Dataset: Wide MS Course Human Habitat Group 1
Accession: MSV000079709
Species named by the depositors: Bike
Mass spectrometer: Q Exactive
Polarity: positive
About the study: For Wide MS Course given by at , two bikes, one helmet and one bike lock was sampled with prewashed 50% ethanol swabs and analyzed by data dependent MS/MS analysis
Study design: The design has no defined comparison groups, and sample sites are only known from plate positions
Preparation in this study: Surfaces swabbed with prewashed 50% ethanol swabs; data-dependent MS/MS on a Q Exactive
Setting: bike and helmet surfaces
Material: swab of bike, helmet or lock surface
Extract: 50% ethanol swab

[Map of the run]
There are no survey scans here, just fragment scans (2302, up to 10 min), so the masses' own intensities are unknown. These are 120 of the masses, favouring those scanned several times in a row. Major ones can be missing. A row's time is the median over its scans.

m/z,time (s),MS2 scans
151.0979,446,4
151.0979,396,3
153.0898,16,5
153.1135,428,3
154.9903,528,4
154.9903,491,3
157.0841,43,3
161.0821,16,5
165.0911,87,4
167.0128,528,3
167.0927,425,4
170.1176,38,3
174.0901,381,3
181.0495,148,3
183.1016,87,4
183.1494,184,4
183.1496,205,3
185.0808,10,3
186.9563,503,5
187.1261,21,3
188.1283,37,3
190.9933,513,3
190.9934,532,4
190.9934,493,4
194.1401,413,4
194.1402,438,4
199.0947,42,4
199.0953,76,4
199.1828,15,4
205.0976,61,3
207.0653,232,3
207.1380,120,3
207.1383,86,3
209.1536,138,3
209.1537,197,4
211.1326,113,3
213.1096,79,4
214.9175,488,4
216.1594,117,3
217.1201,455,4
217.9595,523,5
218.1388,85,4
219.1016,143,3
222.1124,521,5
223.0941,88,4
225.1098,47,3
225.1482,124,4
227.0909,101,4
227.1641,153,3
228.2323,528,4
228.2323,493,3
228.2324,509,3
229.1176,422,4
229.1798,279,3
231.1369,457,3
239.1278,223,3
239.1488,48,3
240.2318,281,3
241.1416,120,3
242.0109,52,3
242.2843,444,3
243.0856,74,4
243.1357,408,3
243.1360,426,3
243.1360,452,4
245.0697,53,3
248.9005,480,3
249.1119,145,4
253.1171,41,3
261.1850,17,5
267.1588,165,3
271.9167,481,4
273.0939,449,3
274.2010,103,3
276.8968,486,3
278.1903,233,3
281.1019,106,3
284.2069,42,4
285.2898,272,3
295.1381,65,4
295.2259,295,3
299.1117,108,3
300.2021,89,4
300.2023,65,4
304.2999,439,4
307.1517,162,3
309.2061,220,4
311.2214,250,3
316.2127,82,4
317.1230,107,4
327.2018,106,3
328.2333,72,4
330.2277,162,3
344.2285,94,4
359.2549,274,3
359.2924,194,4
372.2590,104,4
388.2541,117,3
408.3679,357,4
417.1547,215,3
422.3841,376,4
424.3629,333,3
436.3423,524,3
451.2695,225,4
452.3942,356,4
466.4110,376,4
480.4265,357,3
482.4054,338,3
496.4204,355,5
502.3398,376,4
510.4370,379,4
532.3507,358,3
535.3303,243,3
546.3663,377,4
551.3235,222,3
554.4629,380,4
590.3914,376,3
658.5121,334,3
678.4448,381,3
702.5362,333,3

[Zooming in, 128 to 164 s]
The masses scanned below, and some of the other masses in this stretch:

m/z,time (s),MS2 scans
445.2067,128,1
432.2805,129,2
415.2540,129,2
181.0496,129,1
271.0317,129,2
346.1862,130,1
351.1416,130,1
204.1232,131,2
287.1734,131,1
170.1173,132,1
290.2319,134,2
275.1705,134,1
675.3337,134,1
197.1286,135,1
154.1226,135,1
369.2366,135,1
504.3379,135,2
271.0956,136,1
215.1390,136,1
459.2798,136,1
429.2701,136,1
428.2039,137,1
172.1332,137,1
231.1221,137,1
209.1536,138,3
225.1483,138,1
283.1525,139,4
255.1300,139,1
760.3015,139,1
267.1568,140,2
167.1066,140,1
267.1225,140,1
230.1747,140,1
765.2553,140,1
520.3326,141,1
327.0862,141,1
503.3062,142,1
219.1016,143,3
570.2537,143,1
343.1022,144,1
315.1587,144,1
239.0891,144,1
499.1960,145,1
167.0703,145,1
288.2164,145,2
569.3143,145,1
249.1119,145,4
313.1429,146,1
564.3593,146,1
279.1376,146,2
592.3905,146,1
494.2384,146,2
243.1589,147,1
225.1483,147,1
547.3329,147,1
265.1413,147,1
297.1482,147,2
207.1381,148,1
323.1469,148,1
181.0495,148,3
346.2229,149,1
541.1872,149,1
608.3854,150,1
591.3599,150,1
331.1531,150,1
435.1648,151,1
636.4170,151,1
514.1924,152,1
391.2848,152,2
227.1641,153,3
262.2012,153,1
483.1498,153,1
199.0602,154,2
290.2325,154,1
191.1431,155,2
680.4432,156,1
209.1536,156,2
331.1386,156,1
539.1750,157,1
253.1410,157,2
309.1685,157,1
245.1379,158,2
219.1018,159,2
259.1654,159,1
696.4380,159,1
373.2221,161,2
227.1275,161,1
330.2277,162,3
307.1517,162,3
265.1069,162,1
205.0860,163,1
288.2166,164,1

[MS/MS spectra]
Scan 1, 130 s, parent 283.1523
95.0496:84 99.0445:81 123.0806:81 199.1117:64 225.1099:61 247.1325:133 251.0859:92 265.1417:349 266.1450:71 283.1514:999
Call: Ion C13H24NaO5+, likely [M+Na]+ of C13H24O5; structure open. A better scan would help confirm this.

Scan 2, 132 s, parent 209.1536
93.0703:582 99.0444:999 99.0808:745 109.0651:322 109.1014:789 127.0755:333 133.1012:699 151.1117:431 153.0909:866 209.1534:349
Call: Peaks explained: 153.0909 C9H13O2+, 109.1014 C8H13+, 99.0444 C5H7O2+. Ion formula C13H21O2+; adduct and structure open.

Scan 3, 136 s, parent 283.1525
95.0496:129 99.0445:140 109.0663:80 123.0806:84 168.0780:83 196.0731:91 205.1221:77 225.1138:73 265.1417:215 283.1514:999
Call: Ion C13H24NaO5+, likely [M+Na]+ of C13H24O5; structure open.

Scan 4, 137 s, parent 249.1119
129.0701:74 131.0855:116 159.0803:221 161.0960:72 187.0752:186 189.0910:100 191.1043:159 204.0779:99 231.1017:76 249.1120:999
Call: Ion formula C14H17O4+; adduct and structure open.

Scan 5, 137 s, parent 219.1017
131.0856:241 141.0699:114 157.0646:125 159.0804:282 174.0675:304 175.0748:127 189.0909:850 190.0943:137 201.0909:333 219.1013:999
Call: Ion formula C13H15O3+; adduct and structure open.

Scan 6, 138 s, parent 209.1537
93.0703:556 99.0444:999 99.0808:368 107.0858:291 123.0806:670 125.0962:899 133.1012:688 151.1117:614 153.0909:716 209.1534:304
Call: Peaks explained: 153.0909 C9H13O2+, 125.0962 C8H13O+, 99.0444 C5H7O2+. Ion formula C13H21O2+; adduct and structure open.

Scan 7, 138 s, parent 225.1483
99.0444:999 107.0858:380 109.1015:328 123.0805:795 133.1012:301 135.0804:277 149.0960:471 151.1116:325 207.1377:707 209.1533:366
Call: Assigned ions: 207.1377 C13H19O2+, 149.0960 C10H13O+, 123.0805 C8H11O+, 109.1015 C8H13+, 107.0858 C8H11+, 99.0444 C5H7O2+. Ion formula C13H21O3+; adduct and structure open.

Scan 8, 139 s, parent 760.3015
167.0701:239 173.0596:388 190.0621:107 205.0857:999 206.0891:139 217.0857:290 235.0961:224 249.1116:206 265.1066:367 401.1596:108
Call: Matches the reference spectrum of Eleutheroside E. Formula C34H46O18, ion [M+NH4]+, structure COc1cc(C2OCC3C(c4cc(OC)c(OC5OC(CO)C(O)C(O)C5O)c(OC)c4)OCC23)cc(OC)c1OC1OC(CO)C(O)C(O)C1O. A positional isomer or stereoisomer could give the same spectrum. (Lignan glycosides)

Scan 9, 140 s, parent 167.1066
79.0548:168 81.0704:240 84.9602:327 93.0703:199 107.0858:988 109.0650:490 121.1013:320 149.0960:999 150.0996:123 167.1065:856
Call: Fragments: 149.0960 C10H13O+, 107.0858 C8H11+. Ion formula C10H15O2+; adduct and structure open.

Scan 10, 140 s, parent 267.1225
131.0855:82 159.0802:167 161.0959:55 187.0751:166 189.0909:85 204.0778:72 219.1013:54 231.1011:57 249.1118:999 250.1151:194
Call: Ion C14H19O5+, likely [M+H]+ of C14H18O5; structure open.

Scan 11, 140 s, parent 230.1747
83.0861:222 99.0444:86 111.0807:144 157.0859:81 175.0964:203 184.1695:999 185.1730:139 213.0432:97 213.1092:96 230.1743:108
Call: Ion C12H24NO3+, likely [M+H]+ of C12H23NO3; structure open. Likely class: Carboxylic acids and derivatives.

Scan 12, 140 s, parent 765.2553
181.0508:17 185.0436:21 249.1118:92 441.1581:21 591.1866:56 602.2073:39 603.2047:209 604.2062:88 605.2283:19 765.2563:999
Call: Appears at about the same time as scan 8, and together they fit one molecule, C34H46O18, as [M+NH4]+ there and [M+Na]+ here. Fragments: 603.2047 C28H36NaO13+, 249.1118 C14H17O4+. Likely Eleutheroside E, COc1cc(C2OCC3C(c4cc(OC)c(OC5OC(CO)C(O)C(O)C5O)c(OC)c4)OCC23)cc(OC)c1OC1OC(CO)C(O)C(O)C1O or a close isomer (C34H46O18, [M+Na]+). Likely class: Lignan glycosides.

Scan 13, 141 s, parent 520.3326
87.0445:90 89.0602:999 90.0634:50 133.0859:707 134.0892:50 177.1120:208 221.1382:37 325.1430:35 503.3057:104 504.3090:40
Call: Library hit: undecaethylene glycol; C22H46O12; [M+NH4]+; OCCOCCOCCOCCOCCOCCOCCOCCOCCOCCOCCO. Class: Organic oxygen compounds > Organooxygen compounds.

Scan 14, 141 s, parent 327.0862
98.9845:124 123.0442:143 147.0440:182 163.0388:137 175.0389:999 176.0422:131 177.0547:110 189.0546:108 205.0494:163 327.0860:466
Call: Assigned product ions: 175.0389 C10H7O3+, 147.0440 C9H7O2+. Ion formula C18H15O6+; adduct and structure open.

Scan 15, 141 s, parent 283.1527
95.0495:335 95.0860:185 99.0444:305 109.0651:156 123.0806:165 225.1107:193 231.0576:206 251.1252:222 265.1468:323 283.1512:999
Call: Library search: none. No formula scored well. Low-mass fragments fit 123.0806 C8H11O+, 109.0651 C7H9O+, 99.0444 C5H7O2+, 95.0860 C7H11+, 95.0495 C6H7O+.

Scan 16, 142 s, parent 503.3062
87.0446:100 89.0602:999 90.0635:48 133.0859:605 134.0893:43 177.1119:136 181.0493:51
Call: Elutes with scan 13, and the two masses fit one molecule, C22H46O12, as [M+NH4]+ there and [M+H]+ here. Fragment formulas: 177.1119 C8H17O4+, 133.0859 C6H13O3+, 89.0602 C4H9O2+, 87.0446 C4H7O2+. Neutral formula C22H46O12 ([M+H]+); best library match undecaethylene glycol, SMILES OCCOCCOCCOCCOCCOCCOCCOCCOCCOCCOCCO. Belongs to Organic oxygen compounds > Organooxygen compounds.

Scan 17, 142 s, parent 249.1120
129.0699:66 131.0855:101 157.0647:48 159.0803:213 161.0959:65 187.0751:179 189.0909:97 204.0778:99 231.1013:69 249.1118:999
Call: Assigned ions: 231.1013 C14H15O3+, 189.0909 C12H13O2+, 187.0751 C12H11O2+, 159.0803 C11H11O+, 131.0855 C10H11+, 129.0699 C10H9+. Ion formula C14H17O4+; adduct and structure open. Possibly formed in the source.

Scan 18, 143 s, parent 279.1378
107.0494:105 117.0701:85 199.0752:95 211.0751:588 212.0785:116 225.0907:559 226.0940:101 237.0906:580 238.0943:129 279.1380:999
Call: Ion C19H19O2+, likely [M+H]+ of C19H18O2; structure open.

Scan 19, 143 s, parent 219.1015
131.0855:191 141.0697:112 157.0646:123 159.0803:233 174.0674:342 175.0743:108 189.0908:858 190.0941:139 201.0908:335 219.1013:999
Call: Peaks explained: 201.0908 C13H13O2+, 189.0908 C12H13O2+, 159.0803 C11H11O+. Ion formula C13H15O3+; adduct and structure open. Possibly formed in the source.

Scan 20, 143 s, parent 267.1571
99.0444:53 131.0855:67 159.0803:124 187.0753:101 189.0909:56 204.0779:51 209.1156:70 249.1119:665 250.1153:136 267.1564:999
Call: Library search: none. No formula scored well. Low-mass fragments fit 99.0444 C5H7O2+.

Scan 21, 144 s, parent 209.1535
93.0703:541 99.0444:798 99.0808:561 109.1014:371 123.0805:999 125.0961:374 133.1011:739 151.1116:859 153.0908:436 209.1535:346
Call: Assigned ions: 151.1116 C10H15O+, 123.0805 C8H11O+. Ion formula C13H21O2+; adduct and structure open.

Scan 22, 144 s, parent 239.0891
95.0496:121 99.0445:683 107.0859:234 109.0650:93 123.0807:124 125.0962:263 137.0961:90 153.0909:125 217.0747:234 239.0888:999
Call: Ion C10H16NaO5+, likely [M+Na]+ of C10H16O5; structure open.

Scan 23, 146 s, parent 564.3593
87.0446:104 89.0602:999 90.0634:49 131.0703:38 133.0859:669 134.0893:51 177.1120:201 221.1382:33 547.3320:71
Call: Assigned ions: 177.1120 C8H17O4+, 133.0859 C6H13O3+, 89.0602 C4H9O2+, 87.0446 C4H7O2+. Putatively dodecaethylene glycol (C24H50O13, [M+NH4]+): OCCOCCOCCOCCOCCOCCOCCOCCOCCOCCOCCOCCO. Class: Organooxygen compounds.

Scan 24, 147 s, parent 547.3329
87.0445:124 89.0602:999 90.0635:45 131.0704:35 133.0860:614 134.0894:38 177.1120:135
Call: Appears at about the same time as scan 23, and the two masses fit one molecule, C24H50O13, as [M+NH4]+ there and [M+H]+ here. [M+H]+ of C24H50O13, probably dodecaethylene glycol, OCCOCCOCCOCCOCCOCCOCCOCCOCCOCCOCCOCCO. Likely class: Organooxygen compounds.
Structure candidates for C24H50O13 [M+H]+, most likely first: 84% dodecaethylene glycol, OCCOCCOCCOCCOCCOCCOCCOCCOCCOCCOCCOCCO | 16% other

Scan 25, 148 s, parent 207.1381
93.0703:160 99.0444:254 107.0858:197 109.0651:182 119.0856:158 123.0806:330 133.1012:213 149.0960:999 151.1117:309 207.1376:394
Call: Fragments: 151.1117 C10H15O+, 149.0960 C10H13O+, 133.1012 C10H13+, 123.0806 C8H11O+, 107.0858 C8H11+, 99.0444 C5H7O2+. Ion formula C13H19O2+; adduct and structure open.

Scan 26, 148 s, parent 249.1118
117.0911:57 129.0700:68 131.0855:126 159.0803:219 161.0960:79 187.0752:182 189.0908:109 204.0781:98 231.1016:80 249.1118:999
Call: Peaks explained: 187.0752 C12H11O2+, 159.0803 C11H11O+. Ion formula C14H17O4+; adduct and structure open.

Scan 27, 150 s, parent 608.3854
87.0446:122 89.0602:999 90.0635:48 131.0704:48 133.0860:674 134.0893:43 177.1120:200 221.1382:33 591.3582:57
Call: [M+NH4]+ of HO-PEG13-OH (C26H54O14); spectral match. OCCOCCOCCOCCOCCOCCOCCOCCOCCOCCOCCOCCOCCO

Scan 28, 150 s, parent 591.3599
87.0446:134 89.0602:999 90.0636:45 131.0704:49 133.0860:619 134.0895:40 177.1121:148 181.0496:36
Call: Appears at about the same time as scan 27, and together they fit one molecule, C26H54O14, as [M+NH4]+ there and [M+H]+ here. Fragment formulas: 177.1121 C8H17O4+, 133.0860 C6H13O3+, 131.0704 C6H11O3+, 89.0602 C4H9O2+, 87.0446 C4H7O2+. Level 2: HO-PEG13-OH | C26H54O14 | [M+H]+ | OCCOCCOCCOCCOCCOCCOCCOCCOCCOCCOCCOCCOCCO Regioisomers cannot be ruled out by MS2.

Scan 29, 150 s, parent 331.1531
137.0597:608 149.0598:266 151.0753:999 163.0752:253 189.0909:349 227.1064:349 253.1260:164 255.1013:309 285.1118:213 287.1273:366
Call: Peaks explained: 287.1273 C17H19O4+, 255.1013 C16H15O3+, 227.1064 C15H15O2+, 189.0909 C12H13O2+, 151.0753 C9H11O2+, 137.0597 C8H9O2+. Ion C19H23O5+, likely [M+H]+ of C19H22O5; structure open.

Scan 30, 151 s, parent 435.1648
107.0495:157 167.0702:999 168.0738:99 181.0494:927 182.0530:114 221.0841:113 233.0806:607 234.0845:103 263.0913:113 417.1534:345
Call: Ion C22H27O9+, likely [M+H]+ of C22H26O9; structure open. Likely class: Furanoid lignans.
Structure candidates for C22H26O9 [M+H]+, most likely first: 45% Ciwujiatone, COc1cc(C(=O)C2COC(c3cc(OC)c(O)c(OC)c3)C2CO)cc(OC)c1O | 3% COc1cc(C2OCC3C2COC3(O)c2cc(OC)c(O)c(OC)c2)cc(OC)c1O (in silico) | 52% other

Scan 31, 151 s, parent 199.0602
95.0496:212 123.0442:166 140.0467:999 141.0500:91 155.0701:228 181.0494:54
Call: [M+H]+, C9H10O5, COc1cc(C(=O)O)cc(OC)c1O, Syringic acid [level 2]. (Benzenoids / Benzene and substituted derivatives)

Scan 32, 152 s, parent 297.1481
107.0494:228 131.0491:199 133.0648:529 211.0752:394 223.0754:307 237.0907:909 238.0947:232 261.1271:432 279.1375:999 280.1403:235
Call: Ion formula C19H21O3+; adduct and structure open.

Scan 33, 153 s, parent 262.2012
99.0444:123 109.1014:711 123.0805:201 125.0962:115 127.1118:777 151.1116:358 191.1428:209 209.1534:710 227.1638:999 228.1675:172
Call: Assigned product ions: 227.1638 C13H23O3+, 209.1534 C13H21O2+, 191.1428 C13H19O+, 151.1116 C10H15O+, 127.1118 C8H15O+, 109.1014 C8H13+. Ion C13H28NO4+, likely [M+NH4]+ of C13H24O4; structure open.
Structure candidates for C13H24O4 [M+NH4]+, most likely first: 11% CC(=O)CCC(O)C1(C)CCC(C(C)(C)O)O1 | 89% other

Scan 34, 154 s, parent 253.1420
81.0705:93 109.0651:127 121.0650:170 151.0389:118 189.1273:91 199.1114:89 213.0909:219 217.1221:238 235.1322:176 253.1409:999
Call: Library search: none. No formula scored well. Losses from the precursor: H2O to 235.1322, 2 H2O to 217.1221, 3 H2O to 199.1114, CH2O2 + H2O to 189.1273. Low-mass fragments fit 121.0650 C8H9O+, 109.0651 C7H9O+, 81.0705 C6H9+.

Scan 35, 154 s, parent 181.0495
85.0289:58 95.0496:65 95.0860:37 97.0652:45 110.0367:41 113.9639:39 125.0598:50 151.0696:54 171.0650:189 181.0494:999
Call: Fragment formulas: 95.0496 C6H7O+, 85.0289 C4H5O2+. [M+H-H2O]+ of C9H10O5; best candidate, uncertain: Syringic acid, COc1cc(C(=O)O)cc(OC)c1O.

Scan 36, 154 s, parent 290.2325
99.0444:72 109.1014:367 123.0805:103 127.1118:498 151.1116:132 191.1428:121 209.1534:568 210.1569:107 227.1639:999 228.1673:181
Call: Fragments: 227.1639 C13H23O3+, 209.1534 C13H21O2+, 127.1118 C8H15O+, 109.1014 C8H13+. Ion C15H32NO4+, likely [M+NH4]+ of C15H28O4; structure open.

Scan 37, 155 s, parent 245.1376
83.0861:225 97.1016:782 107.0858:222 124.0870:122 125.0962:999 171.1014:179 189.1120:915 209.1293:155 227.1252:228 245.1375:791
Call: Assigned product ions: 189.1120 C9H17O4+, 125.0962 C8H13O+. Ion formula C12H21O5+; adduct and structure open.

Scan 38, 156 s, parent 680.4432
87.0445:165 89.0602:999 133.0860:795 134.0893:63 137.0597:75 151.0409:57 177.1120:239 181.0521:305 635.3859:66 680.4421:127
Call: Peaks explained: 133.0860 C6H13O3+, 89.0602 C4H9O2+. Ion formula probably C30H66NO15+. Likely class: Organooxygen compounds.

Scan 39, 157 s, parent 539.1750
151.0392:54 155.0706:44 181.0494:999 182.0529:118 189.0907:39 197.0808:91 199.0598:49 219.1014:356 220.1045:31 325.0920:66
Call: Peaks explained: 325.0920 C15H17O8+, 219.1014 C13H15O3+, 199.0598 C9H11O5+, 197.0808 C10H13O4+, 181.0494 C9H9O4+, 151.0392 C8H7O3+. Ion C25H31O13+, likely [M+H]+ of C25H30O13; structure open. Likely class: Tannins.
Structure candidates for C25H30O13 [M+H]+, most likely first: 9% COc1cc(C(=O)CCO)ccc1OC1OC(COC(=O)c2cc(OC)c(O)c(OC)c2)C(O)C(O)C1O (in silico) | 3% COc1cc(C(=O)CCOC2OC(COC(=O)c3cc(OC)c(O)c(OC)c3)C(O)C(O)C2O)ccc1O (in silico) | 88% other

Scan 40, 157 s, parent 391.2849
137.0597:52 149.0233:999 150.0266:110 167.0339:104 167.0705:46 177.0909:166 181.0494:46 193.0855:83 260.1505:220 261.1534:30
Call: Ion C24H39O4+, likely [M+H]+ of C24H38O4; structure open.
Structure candidates for C24H38O4 [M+H]+, most likely first: 5% Dioctyl Phthalate, CCCCCCCCOC(=O)c1ccccc1C(=O)OCCCCCCCC | 4% CC(C)=CCCC(C)=CCCC(C)=CCCC(C)=CCOC(=O)CCC(=O)O | 3% bis[(2E)-3,7-dimethylocta-2,6-dienyl] butanedioate, CC(C)=CCCC(C)=CCOC(=O)CCC(=O)OCC=C(C)CCC=C(C)C | 88% other

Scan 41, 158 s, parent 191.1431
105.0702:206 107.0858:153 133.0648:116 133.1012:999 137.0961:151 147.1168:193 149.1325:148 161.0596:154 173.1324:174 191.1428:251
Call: Peaks explained: 133.1012 C10H13+, 105.0702 C8H9+. Ion formula C13H19O+; adduct and structure open.

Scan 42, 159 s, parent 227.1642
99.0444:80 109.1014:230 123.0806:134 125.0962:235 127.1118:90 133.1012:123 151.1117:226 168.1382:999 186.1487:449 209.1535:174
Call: Elutes with scan 33, and together they fit one molecule, C13H24O4, as [M+NH4]+ there and [M+H-H2O]+ here. So this ion is probably C13H23O3+.

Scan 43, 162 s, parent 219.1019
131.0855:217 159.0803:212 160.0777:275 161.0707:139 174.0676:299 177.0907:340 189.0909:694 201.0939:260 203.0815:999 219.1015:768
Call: Ion formula C13H15O3+; adduct and structure open.

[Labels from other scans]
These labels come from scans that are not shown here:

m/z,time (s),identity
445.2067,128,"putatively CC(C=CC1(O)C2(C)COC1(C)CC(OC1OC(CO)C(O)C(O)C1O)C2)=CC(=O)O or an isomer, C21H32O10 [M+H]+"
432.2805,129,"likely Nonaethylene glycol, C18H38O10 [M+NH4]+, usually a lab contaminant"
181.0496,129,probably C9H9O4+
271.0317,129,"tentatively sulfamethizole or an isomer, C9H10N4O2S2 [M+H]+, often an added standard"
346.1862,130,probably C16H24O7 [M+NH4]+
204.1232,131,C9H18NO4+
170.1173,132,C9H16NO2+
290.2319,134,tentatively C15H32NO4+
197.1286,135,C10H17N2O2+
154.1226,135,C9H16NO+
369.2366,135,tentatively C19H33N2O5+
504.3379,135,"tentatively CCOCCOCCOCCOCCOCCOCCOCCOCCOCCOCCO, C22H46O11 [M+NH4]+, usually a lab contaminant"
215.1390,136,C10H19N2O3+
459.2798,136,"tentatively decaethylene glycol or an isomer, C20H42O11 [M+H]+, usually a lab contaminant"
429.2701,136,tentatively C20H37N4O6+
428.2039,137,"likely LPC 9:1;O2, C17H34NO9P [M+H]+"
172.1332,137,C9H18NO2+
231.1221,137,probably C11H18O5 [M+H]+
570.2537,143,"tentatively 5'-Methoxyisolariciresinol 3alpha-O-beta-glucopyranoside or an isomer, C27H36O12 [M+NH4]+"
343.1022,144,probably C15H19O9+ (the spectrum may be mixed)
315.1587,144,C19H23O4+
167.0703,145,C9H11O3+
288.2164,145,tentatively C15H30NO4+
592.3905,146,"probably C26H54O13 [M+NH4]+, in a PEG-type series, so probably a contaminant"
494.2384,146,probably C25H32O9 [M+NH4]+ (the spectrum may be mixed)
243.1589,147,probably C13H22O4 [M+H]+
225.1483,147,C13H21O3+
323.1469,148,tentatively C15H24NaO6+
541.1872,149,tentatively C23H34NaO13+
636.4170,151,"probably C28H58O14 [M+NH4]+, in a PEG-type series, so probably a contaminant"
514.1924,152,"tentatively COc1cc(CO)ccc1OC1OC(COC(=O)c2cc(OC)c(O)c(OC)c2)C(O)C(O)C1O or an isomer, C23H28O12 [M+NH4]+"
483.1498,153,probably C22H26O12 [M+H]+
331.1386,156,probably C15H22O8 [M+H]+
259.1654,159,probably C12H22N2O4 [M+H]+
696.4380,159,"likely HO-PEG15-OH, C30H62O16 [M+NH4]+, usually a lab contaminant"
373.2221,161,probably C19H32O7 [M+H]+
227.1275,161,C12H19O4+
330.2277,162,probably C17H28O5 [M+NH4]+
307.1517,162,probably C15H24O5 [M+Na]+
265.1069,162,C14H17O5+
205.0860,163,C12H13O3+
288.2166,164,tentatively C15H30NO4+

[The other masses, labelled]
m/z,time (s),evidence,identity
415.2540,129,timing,"probably [M+H]+ of the molecule that gives 432.2805 (likely Nonaethylene glycol), usually a lab contaminant"
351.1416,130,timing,probably [M+Na]+ of the molecule that gives 346.1862 (C16H24O7)
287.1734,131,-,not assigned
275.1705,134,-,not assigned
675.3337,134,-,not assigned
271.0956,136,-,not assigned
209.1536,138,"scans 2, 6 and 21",C13H21O2+
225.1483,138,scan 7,C13H21O3+
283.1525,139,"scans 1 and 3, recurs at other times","probably C13H24O5 [M+Na]+ (perhaps background, or a peak's tail)"
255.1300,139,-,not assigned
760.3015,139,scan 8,"putatively Eleutheroside E or an isomer, C34H46O18 [M+NH4]+"
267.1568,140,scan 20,not assigned
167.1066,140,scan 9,C10H15O2+
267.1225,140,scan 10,probably C14H18O5 [M+H]+
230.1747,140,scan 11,probably C12H23NO3 [M+H]+
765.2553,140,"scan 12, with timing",probably [M+Na]+ of the molecule that gives 760.3015 (putatively Eleutheroside E or an isomer)
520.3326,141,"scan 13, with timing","probably [M+NH4]+ of the molecule that gives 503.3062 (putatively undecaethylene glycol), usually a lab contaminant"
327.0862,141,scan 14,C18H15O6+
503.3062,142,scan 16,"putatively undecaethylene glycol, C22H46O12 [M+H]+, usually a lab contaminant"
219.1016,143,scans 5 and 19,C13H15O3+
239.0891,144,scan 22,probably C10H16O5 [M+Na]+
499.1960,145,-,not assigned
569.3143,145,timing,"probably [M+Na]+ of the molecule that gives 547.3329 (likely dodecaethylene glycol), usually a lab contaminant"
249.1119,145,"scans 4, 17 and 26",C14H17O4+
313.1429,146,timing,probably [M+H-H2O]+ of the molecule that gives 331.1531 (C19H22O5)
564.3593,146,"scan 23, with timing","probably [M+NH4]+ of the molecule that gives 547.3329 (likely dodecaethylene glycol), usually a lab contaminant"
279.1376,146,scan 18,probably C19H18O2 [M+H]+
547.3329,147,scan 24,"likely dodecaethylene glycol, C24H50O13 [M+H]+, usually a lab contaminant"
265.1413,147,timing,probably [M+Na]+ of the molecule that gives 243.1589 (C13H22O4)
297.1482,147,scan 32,C19H21O3+
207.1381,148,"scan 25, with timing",probably [M+H-2H2O]+ of the molecule that gives 243.1589 (C13H22O4)
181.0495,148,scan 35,"tentatively Syringic acid, C9H10O5 [M+H-H2O]+"
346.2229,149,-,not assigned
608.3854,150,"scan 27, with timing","probably [M+NH4]+ of the molecule that gives 591.3599 (putatively HO-PEG13-OH), usually a lab contaminant"
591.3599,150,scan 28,"putatively HO-PEG13-OH, C26H54O14 [M+H]+, usually a lab contaminant"
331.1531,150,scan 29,probably C19H22O5 [M+H]+
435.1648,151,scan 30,probably C22H26O9 [M+H]+
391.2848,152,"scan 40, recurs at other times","probably C24H38O4 [M+H]+ (perhaps background, or a peak's tail)"
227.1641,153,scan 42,probably C13H22O3 [M+H]+ (the spectrum may be mixed)
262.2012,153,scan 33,probably C13H24O4 [M+NH4]+
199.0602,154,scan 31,"putatively Syringic acid, C9H10O5 [M+H]+"
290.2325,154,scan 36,probably C15H28O4 [M+NH4]+
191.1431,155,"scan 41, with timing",probably [M+H-2H2O]+ of the molecule that gives 227.1641 (C13H22O3)
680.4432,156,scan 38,"tentatively C30H66NO15+, in a PEG-type series, so probably a contaminant"
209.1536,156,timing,probably [M+H-H2O]+ of the molecule that gives 227.1641 (C13H22O3)
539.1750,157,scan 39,probably C25H30O13 [M+H]+
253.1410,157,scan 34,not assigned
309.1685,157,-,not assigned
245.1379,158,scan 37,C12H21O5+
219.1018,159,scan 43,C13H15O3+

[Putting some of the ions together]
- At 129 s, 2 masses probably come from one molecule, likely Nonaethylene glycol (C18H38O10), usually a lab contaminant: 432.2805 [M+NH4]+ and 415.2540 [M+H]+.
- At 130 s, 2 masses probably come from one molecule, C16H24O7: 346.1862 [M+NH4]+ and 351.1416 [M+Na]+.
- At 139 s, 2 masses probably come from one molecule, putatively Eleutheroside E or an isomer (C34H46O18): 760.3015 [M+NH4]+ and 765.2553 [M+Na]+.
- At 142 s, 2 masses probably come from one molecule, putatively undecaethylene glycol (C22H46O12), usually a lab contaminant: 503.3062 [M+H]+ and 520.3326 [M+NH4]+.
- At 147 s, 3 masses probably come from one molecule, C13H22O4: 243.1589 [M+H]+, 265.1413 [M+Na]+ and 207.1381 [M+H-2H2O]+.
- At 147 s, 3 masses probably come from one molecule, likely dodecaethylene glycol (C24H50O13), usually a lab contaminant: 547.3329 [M+H]+, 569.3143 [M+Na]+ and 564.3593 [M+NH4]+.
- At 150 s, 2 masses probably come from one molecule, putatively HO-PEG13-OH (C26H54O14), usually a lab contaminant: 591.3599 [M+H]+ and 608.3854 [M+NH4]+.
- At 150 s, 2 masses probably come from one molecule, C19H22O5: 331.1531 [M+H]+ and 313.1429 [M+H-H2O]+.
- At 153 s, 3 masses probably come from one molecule, C13H22O3: 227.1641 [M+H]+, 209.1536 [M+H-H2O]+ and 191.1431 [M+H-2H2O]+.